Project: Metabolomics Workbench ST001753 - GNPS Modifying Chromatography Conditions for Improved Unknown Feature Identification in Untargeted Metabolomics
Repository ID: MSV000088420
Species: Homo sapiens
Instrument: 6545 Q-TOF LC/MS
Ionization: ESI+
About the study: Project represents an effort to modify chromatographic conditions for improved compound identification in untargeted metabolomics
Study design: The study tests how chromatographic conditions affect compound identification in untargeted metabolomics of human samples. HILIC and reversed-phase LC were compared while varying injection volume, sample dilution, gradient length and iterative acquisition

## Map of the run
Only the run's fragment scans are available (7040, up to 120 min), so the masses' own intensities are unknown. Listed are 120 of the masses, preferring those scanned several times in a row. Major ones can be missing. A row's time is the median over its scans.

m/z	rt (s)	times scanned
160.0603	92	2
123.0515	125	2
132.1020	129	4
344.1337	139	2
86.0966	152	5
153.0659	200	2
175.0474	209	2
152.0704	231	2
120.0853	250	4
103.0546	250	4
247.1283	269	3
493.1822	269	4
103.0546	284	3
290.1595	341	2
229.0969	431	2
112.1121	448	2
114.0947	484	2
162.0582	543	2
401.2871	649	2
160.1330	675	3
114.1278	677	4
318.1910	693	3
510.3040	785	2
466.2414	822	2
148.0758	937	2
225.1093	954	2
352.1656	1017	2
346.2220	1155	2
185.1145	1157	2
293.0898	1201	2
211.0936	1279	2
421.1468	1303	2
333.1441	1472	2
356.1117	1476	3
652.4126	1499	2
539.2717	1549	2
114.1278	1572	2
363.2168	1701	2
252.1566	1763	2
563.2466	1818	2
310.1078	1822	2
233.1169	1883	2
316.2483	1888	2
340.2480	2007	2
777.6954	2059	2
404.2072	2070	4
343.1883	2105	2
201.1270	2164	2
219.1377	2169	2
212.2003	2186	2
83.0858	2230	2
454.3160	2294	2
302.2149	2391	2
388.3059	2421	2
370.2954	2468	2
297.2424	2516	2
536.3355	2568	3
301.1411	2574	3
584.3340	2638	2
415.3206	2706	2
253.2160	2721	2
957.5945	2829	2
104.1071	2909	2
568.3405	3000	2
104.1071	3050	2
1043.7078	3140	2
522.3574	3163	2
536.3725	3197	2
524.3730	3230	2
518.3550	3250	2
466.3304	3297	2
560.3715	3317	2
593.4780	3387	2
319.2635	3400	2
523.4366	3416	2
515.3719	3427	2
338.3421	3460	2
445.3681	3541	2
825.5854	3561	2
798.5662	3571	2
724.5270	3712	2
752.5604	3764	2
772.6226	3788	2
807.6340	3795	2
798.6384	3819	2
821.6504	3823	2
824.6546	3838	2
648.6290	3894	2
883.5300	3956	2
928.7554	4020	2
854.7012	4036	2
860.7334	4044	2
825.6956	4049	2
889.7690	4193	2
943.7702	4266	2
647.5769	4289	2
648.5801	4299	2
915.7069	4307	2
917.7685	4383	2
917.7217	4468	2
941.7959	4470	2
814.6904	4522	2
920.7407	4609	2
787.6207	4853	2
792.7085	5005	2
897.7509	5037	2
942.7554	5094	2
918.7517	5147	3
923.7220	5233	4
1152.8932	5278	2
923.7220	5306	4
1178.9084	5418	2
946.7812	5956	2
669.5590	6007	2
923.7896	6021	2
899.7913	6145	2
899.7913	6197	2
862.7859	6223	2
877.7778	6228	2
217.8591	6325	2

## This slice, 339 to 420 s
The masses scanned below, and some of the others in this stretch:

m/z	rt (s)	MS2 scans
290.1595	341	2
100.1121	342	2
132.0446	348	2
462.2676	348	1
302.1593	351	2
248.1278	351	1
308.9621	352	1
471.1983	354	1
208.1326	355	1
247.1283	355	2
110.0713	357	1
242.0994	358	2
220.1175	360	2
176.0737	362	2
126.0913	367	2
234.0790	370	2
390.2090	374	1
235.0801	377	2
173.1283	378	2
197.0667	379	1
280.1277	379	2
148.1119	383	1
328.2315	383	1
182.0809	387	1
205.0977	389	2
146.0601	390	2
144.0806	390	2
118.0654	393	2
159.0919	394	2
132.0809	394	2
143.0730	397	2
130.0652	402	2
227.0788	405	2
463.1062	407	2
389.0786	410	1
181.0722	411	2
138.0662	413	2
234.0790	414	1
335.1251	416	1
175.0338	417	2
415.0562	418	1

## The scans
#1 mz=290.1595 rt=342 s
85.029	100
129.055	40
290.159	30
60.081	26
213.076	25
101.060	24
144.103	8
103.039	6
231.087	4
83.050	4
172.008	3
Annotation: Tentatively the lipid CAR 6:1;O2 (C13H23NO6, [M+H]+).

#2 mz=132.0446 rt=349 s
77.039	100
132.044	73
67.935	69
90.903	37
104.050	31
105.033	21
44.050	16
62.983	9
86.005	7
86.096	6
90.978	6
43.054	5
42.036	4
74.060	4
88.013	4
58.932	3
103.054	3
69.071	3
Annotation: Neutral losses: HCN to 105.033, CO to 104.050. Tentative composition C8H6NO+.

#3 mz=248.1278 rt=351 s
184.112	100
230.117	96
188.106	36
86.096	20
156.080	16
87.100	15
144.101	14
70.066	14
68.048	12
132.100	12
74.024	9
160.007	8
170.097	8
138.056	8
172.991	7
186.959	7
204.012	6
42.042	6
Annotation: Ion formula C14H18NO3+; adduct and structure open.

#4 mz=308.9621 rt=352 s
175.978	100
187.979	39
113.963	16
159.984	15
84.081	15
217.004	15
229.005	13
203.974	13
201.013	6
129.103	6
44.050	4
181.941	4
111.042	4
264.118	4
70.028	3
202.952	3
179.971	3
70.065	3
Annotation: Neutral losses: SO3 to 229.005. Low-mass fragments fit 84.081 C5H10N+. Commonly read as 84.081 (lysine or pipecolate immonium), though other structures fit.

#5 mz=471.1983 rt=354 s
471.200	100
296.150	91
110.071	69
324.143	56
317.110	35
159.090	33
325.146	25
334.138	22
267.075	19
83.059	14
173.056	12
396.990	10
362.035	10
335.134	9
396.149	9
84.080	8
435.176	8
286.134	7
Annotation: [M+H]+ of C22H26N6O6; a weak lead is NC(Cc1c[nH]c2ccccc12)C(=O)NC(Cc1cnc[nH]1)C(=O)NC(CCC(=O)O)C(=O)O or something close to it.

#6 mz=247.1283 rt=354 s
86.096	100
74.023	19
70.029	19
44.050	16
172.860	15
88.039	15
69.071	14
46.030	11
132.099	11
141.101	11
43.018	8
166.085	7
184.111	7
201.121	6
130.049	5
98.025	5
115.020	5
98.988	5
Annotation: Neutral losses: C8H13NO5 to 44.050. C10H19N2O5+; most likely C10H18N2O5 as [M+H]+. No structure assigned.
Chance of each structure for C10H18N2O5 [M+H]+: Asp-Ile, CCC(C)C(NC(=O)C(N)CC(=O)O)C(=O)O, p=0.10 | beta-Aspartylleucine, CC(C)CC(NC(=O)CC(N)C(=O)O)C(=O)O, p=0.08 | beta-Asp-Ile, CCC(C)C(NC(=O)CC(N)C(=O)O)C(=O)O, p=0.07 | Leu-Asp, CC(C)CC(N)C(=O)NC(CC(=O)O)C(=O)O, p=0.06 | Ile-Asp, CCC(C)C(N)C(=O)NC(CC(=O)O)C(=O)O, p=0.03 | none of these, p=0.66

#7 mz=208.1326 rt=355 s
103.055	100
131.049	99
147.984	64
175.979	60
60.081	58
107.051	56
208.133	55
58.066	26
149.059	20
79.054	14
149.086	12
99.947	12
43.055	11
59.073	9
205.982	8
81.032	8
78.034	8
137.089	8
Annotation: Ion formula C12H18NO2+; adduct and structure open.

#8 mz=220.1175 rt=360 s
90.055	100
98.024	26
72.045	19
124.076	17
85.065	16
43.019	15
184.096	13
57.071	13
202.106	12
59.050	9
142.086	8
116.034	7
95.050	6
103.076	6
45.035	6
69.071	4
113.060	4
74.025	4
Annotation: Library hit: pantothenic acid; C9H17NO5; [M+H]+; OCC(C)(C)C(O)C(=O)NCCC(=O)O.

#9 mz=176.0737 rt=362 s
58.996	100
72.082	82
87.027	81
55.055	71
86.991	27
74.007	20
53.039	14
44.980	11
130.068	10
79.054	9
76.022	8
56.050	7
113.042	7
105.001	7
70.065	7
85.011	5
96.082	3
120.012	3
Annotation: C7H14NO2S+; most likely C7H13NO2S as [M+H]+. No structure assigned. Likely class: Carboxylic acids and derivatives.

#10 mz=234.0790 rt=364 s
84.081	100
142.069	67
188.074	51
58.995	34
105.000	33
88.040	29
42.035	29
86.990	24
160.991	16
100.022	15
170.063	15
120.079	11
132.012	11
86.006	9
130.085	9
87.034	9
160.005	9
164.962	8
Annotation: C9H16NO4S+; most likely C9H15NO4S as [M+H]+. No structure assigned.
Chance of each structure for C9H15NO4S [M+H]+: CC(C)CC1(C(=O)O)NC(C(=O)O)CS1 (in silico), p=0.17 | CC(C)CC1NC(C(=O)O)C(C(=O)O)S1 (in silico), p=0.04 | none of these, p=0.79

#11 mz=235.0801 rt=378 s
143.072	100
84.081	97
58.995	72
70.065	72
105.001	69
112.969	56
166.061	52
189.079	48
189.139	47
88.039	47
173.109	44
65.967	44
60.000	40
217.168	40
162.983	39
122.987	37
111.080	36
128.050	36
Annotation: Low-mass fragments fit 88.039 C3H6NO2+, 84.081 C5H10N+, 70.065 C4H8N+. Commonly read as 84.081 (lysine or pipecolate immonium), 70.065 (proline immonium), though other structures fit.

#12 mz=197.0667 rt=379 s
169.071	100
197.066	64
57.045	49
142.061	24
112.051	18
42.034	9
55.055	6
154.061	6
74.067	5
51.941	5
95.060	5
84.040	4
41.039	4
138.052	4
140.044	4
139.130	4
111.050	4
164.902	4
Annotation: Formula C7H8N4O3, ion [M+H]+. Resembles 1,3-dimethyluric acid (Cn1c(=O)c2[nH]c(=O)[nH]c2n(C)c1=O) but not peak for peak; possibly an isomer.

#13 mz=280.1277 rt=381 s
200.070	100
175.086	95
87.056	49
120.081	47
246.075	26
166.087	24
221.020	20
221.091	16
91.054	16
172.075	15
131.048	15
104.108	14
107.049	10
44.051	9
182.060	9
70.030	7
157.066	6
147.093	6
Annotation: C13H17N3O4, [M+H]+: asparaginyl-phenylalanine or an isomer (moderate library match). NC(=O)CC(N)C(=O)NC(Cc1ccccc1)C(=O)O

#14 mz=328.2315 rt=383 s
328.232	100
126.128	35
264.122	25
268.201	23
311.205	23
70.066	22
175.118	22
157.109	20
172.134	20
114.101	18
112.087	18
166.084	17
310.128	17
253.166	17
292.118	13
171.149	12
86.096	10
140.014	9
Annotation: Neutral losses: NH3 to 311.205. Low-mass fragments fit 171.149 C9H19N2O+, 126.128 C8H16N+, 112.087 C5H10N3+, 86.096 C5H12N+, 70.066 C4H8N+. Commonly read as 86.096 (leucine or isoleucine immonium), 70.066 (proline immonium), though other structures fit.

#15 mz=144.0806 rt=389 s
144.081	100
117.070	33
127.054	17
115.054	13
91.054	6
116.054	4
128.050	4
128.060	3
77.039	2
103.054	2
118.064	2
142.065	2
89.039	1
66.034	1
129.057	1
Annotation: Ion formula C10H10N+; adduct and structure open. Possibly formed in the source.

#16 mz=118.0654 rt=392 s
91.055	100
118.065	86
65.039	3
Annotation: Ion formula C8H8N+; adduct and structure open.

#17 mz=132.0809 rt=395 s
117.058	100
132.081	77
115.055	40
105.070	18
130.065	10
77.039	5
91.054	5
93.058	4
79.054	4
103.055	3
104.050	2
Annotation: Ion formula C9H10N+; adduct and structure open.

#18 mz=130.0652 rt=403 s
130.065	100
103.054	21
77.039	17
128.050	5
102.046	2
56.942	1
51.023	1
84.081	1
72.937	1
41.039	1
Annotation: Ion formula C9H8N+; adduct and structure open.

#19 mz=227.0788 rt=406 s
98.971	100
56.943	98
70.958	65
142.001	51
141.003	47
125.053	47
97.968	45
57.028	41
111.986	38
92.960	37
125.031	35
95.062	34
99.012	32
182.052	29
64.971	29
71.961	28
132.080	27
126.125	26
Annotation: Tentative composition C11H12N2NaO2+. Another ion of the same compound would help confirm this. Much of the strong signal is not assigned to this ion.

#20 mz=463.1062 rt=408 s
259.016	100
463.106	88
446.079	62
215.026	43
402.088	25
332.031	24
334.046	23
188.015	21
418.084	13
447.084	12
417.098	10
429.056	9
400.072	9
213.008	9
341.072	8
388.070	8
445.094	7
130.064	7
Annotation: Neutral losses: NH3 to 446.079, CH3NO to 418.084.

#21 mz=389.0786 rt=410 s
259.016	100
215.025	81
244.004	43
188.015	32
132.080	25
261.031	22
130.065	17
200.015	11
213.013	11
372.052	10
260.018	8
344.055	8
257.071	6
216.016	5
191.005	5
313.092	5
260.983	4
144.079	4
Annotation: Probably not a sample metabolite as such: iron adduct ion, FeC17H21N2O5+.

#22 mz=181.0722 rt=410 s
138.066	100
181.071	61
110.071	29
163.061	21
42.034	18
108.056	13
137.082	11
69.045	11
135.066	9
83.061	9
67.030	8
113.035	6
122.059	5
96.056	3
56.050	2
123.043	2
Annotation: Putatively Theobromine (C7H8N4O2, [M+H]+): Cn1cnc2c1c(=O)[nH]c(=O)n2C

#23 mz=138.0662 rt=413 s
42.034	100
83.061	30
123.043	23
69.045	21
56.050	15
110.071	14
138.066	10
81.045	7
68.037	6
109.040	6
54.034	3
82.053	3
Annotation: Ion formula C6H8N3O+; adduct and structure open. Possibly formed in the source.

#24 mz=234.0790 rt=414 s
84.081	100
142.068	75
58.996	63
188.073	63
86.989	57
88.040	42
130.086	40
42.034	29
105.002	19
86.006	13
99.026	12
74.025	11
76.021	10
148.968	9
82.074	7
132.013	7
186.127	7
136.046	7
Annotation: C9H16NO4S+; most likely C9H15NO4S as [M+H]+. No structure assigned.
Chance of each structure for C9H15NO4S [M+H]+: CC(C)CC1(C(=O)O)NC(C(=O)O)CS1 (in silico), p=0.17 | CC(C)CC1NC(C(=O)O)C(C(=O)O)S1 (in silico), p=0.04 | none of these, p=0.79

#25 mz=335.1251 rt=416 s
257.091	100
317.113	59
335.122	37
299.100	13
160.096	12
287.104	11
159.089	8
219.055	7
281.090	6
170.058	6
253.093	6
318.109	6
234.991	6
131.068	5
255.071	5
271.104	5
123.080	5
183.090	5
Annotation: Neutral losses: H2O to 317.113. C16H19N2O6+; most likely C16H18N2O6 as [M+H]+. No structure assigned.

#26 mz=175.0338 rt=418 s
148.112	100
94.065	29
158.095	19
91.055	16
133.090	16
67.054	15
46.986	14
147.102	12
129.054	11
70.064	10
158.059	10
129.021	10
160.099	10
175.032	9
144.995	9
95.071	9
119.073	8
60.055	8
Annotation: Not annotated.

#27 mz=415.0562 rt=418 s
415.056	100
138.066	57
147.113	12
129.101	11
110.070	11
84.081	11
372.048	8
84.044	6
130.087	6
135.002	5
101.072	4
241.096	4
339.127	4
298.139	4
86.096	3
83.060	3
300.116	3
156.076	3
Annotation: Neutral losses: HNCO to 372.048. Low-mass fragments fit 147.113 C6H15N2O2+, 138.066 C6H8N3O+, 110.070 C5H8N3+, 84.081 C5H10N+, 84.044 C4H6NO+. Commonly read as 110.070 (histidine immonium), 84.081 (lysine or pipecolate immonium), though other structures fit.

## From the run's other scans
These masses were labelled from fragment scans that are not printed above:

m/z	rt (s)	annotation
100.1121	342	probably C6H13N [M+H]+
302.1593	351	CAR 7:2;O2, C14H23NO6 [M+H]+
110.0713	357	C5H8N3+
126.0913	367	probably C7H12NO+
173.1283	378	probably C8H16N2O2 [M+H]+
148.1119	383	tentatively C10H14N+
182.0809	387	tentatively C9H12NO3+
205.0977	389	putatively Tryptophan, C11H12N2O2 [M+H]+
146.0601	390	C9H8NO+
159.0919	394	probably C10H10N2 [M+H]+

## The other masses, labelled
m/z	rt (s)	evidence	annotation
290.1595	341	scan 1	tentatively CAR 6:1;O2, C13H23NO6 [M+H]+
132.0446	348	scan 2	tentatively C8H6NO+
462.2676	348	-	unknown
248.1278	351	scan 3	C14H18NO3+
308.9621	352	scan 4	unknown
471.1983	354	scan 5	tentatively NC(Cc1c[nH]c2ccccc12)C(=O)NC(Cc1cnc[nH]1)C(=O)NC(CCC(=O)O)C(=O)O or an isomer, C22H26N6O6 [M+H]+
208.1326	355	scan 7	C12H18NO2+
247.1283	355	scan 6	probably C10H18N2O5 [M+H]+
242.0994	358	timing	probably [M+Na]+ of the molecule that gives 220.1175 (putatively pantothenic acid)
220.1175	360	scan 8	putatively pantothenic acid, C9H17NO5 [M+H]+
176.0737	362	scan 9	probably C7H13NO2S [M+H]+
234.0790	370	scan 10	probably C9H15NO4S [M+H]+
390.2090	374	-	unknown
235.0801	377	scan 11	unknown
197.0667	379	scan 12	tentatively 1,3-dimethyluric acid or an isomer, C7H8N4O3 [M+H]+
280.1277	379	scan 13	tentatively asparaginyl-phenylalanine or an isomer, C13H17N3O4 [M+H]+
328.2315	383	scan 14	unknown
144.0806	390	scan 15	C10H10N+
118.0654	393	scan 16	C8H8N+
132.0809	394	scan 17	C9H10N+
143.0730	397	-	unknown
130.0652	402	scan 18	C9H8N+
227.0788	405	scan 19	tentatively C11H12N2NaO2+ (the spectrum may be mixed)
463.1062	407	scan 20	unknown
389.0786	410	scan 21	probably an iron adduct ion
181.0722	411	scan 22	putatively Theobromine, C7H8N4O2 [M+H]+
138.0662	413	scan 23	C6H8N3O+
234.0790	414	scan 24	probably C9H15NO4S [M+H]+
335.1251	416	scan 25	probably C16H18N2O6 [M+H]+
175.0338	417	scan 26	unknown
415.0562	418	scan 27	unknown

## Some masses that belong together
- At 360 s, 2 masses probably come from one molecule, putatively pantothenic acid (C9H17NO5): 220.1175 [M+H]+ and 242.0994 [M+Na]+.